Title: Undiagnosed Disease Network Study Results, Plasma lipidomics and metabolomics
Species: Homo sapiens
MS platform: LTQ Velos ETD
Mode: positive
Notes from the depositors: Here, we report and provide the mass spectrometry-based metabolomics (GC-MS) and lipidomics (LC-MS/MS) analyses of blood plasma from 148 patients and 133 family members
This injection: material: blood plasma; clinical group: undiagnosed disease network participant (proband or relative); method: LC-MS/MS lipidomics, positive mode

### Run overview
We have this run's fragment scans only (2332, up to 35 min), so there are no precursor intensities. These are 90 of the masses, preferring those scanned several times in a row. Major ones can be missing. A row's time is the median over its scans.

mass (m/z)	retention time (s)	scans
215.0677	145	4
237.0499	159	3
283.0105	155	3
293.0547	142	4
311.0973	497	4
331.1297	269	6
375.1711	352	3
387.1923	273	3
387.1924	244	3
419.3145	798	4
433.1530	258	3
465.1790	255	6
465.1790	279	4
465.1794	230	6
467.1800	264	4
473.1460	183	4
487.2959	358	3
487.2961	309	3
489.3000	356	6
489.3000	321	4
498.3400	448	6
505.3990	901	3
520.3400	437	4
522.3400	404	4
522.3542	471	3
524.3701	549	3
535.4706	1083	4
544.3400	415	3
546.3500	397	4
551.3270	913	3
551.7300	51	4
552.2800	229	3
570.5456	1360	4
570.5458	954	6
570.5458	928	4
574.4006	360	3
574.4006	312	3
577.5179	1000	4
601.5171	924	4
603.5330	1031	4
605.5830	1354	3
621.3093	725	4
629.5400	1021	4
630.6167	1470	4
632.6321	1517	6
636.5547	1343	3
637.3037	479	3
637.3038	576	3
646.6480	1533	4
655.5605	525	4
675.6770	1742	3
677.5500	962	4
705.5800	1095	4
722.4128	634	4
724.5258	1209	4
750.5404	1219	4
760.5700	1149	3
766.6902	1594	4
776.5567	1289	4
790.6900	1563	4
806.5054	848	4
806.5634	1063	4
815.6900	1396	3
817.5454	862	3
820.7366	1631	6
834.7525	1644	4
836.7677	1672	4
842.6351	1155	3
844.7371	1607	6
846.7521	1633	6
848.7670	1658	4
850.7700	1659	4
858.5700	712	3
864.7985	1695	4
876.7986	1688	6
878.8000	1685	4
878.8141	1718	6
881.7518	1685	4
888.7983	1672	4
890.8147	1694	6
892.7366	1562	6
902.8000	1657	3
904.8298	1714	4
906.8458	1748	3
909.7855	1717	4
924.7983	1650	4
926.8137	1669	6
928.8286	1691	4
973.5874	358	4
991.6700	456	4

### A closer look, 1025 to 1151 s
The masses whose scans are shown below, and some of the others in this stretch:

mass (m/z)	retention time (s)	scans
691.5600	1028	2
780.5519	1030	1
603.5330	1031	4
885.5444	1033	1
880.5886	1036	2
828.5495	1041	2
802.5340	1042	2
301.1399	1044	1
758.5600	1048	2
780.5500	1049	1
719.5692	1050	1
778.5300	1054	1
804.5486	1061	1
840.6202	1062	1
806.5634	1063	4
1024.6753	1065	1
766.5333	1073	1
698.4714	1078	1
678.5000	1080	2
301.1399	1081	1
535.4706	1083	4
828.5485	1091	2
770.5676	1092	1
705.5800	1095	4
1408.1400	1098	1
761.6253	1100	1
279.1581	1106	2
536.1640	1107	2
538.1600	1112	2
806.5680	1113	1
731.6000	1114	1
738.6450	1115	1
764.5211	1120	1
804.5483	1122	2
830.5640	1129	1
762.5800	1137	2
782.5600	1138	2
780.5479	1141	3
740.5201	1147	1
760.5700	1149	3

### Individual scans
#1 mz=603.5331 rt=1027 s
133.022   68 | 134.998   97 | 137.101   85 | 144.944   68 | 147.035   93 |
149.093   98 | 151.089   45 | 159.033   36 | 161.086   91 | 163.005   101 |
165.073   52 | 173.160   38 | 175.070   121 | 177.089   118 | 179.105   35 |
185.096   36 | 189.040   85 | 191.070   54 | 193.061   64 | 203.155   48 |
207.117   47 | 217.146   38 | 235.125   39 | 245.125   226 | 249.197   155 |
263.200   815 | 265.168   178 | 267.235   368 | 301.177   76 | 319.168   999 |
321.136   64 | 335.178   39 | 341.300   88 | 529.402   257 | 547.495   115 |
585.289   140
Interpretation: Ion formula probably C39H71O4+.

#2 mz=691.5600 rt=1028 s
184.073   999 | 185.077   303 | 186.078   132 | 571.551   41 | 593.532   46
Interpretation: Reads as inorganic or metal-containing ion. This scan alone may not settle the call.

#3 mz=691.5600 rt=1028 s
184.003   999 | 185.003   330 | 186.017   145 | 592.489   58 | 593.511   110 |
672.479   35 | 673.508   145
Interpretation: Reads as inorganic or metal-containing ion. This scan alone may not settle the call.

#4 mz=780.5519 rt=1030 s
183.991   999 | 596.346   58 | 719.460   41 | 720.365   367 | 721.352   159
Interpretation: Ion formula probably C44H79NO8P+. Class: Glycerophospholipids.
Annotated peaks: 183.991: C7H5O4P+•

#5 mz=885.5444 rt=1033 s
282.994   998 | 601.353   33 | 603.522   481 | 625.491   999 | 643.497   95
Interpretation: Probably PI 36:2, C45H83O13P, as [M+Na]+. This scan alone may not settle the call.
Annotated peaks: 625.491: C35H71NaO5P+

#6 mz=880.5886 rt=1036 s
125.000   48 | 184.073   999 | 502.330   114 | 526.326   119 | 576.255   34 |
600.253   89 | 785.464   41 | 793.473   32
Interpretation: Appears at about the same time as scan 5, and together they fit one molecule, C45H83O13P, as [M+Na]+ there and [M+NH4]+ here. That would make the ion C45H87NO13P+.
Annotated peaks: 125.000: C2H6O4P+; 184.073: C5H15NO4P+; 502.330: C26H49NO6P+

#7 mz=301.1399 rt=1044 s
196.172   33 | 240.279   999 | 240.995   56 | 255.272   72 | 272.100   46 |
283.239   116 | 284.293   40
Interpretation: Ion formula C16H22NaO4+; adduct and structure open. This ion alone may not settle the call.

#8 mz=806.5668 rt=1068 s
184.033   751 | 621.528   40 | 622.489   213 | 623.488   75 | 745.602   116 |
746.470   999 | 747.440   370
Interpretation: Ion formula probably C46H81NO8P+. This scan alone may not settle the call. Some main peaks are unassigned, so the spectrum may be mixed.

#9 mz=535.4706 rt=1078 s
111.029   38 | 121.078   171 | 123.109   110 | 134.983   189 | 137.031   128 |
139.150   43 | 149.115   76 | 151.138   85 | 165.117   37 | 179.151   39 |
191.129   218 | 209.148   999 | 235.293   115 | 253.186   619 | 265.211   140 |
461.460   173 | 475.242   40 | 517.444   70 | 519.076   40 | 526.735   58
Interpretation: Ion formula C34H63O4+; adduct and structure open. This scan alone may not settle the call. Some main peaks are unassigned, so the spectrum may be mixed.

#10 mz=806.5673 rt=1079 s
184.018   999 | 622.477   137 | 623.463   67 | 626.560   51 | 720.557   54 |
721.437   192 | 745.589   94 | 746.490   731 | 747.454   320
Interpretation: Ion formula probably C46H81NO8P+.

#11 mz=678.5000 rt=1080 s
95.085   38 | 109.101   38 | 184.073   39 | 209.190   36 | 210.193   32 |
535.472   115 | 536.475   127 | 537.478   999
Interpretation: Ion formula probably C44H69ClNO2+. This scan alone may not settle the call.

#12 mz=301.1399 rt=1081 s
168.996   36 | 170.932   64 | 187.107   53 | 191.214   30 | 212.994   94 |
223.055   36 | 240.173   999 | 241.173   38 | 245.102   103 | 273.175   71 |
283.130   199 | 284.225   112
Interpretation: Ion formula probably C16H22NaO4+. This scan alone may not settle the call.

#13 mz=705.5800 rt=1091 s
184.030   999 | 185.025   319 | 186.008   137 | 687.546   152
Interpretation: Ion formula probably C40H82O7P+. This scan alone may not settle the call.

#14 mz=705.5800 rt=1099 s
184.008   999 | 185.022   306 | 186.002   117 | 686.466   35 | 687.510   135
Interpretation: Ion formula probably C40H82O7P+. This scan alone may not settle the call.

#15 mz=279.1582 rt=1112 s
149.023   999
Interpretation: Likely formula C16H22O4 ([M+H]+, ion C16H23O4+). Class: Benzene and substituted derivatives.
Annotated peaks: 149.023: C8H5O3+ (C8H18O lost)
Ranked candidates for C16H22O4 [M+H]+: Dibutyl phthalate, CCCCOC(=O)c1ccccc1C(=O)OCCCC, p=0.27; Octyl hydrogen phthalate, CCCCCCCCOC(=O)c1ccccc1C(=O)O, p=0.05; Diisobutyl phthalate, CC(C)COC(=O)c1ccccc1C(=O)OCC(C)C, p=0.05; something else, p=0.63

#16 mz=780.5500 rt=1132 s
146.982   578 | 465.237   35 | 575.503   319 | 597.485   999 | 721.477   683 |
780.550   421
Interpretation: Likely formula C42H80NO8P ([M+Na]+, ion C42H80NNaO8P+). Class: Glycerophospholipids.
Annotated peaks: 146.982: C2H5NaO4P+; 575.503: C37H67O4+; 721.477: C39H71NaO8P+ (C3H9N lost); 780.550: C42H80NNaO8P+ (precursor)

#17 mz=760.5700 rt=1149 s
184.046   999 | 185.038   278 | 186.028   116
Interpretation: Ion formula probably C45H78NO8+.
Annotated peaks: 184.046: C4H10NO7+

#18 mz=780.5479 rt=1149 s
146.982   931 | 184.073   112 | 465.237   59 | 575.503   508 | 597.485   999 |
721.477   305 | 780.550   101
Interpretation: Likely formula C42H80NO8P ([M+Na]+, ion C42H80NNaO8P+). Class: Glycerophospholipids.
Annotated peaks: 146.982: C2H5NaO4P+; 465.237: C23H39NaO6P+; 575.503: C37H67O4+; 721.477: C39H71NaO8P+ (C3H9N lost); 780.550: C42H80NNaO8P+ (precursor)

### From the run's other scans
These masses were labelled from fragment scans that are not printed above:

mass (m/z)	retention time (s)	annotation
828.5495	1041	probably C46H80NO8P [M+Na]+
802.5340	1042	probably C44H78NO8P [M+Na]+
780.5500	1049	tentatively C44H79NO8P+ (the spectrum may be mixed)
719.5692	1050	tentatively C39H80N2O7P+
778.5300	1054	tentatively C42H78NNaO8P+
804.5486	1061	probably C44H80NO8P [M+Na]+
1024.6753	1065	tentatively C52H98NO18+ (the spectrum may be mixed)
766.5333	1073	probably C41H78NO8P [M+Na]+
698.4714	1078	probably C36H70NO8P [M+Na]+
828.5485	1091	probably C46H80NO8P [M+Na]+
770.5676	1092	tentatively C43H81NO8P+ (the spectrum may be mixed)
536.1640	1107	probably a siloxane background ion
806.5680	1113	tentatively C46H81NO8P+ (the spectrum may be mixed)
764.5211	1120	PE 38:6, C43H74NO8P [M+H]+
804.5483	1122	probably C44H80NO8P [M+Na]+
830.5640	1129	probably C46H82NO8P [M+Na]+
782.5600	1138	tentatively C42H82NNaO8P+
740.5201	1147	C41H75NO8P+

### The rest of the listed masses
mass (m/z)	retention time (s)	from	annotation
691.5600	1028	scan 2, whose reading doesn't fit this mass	no label
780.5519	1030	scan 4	tentatively C44H79NO8P+
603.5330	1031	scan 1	tentatively C39H71O4+
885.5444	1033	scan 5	likely PI 36:2, C45H83O13P [M+Na]+
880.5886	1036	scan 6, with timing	probably [M+NH4]+ of the molecule that gives 885.5444 (likely PI 36:2)
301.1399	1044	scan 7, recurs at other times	probably C16H22NaO4+ (perhaps background, or a peak's tail)
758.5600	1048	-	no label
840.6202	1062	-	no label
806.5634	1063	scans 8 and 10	tentatively C46H81NO8P+ (the spectrum may be mixed)
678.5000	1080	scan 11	tentatively C44H69ClNO2+
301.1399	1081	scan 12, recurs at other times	tentatively C16H22NaO4+ (perhaps background, or a peak's tail)
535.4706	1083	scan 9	probably C34H63O4+ (the spectrum may be mixed)
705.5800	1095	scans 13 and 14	tentatively C40H82O7P+
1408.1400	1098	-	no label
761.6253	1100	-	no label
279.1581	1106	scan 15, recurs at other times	probably C16H22O4 [M+H]+ (perhaps background, or a peak's tail)
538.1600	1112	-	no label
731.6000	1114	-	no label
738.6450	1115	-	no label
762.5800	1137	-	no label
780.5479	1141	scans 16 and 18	probably C42H80NO8P [M+Na]+
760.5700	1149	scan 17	tentatively C45H78NO8+

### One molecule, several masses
- At 1033 s, 2 masses probably come from one molecule, likely PI 36:2 (C45H83O13P): 885.5444 [M+Na]+ and 880.5886 [M+NH4]+.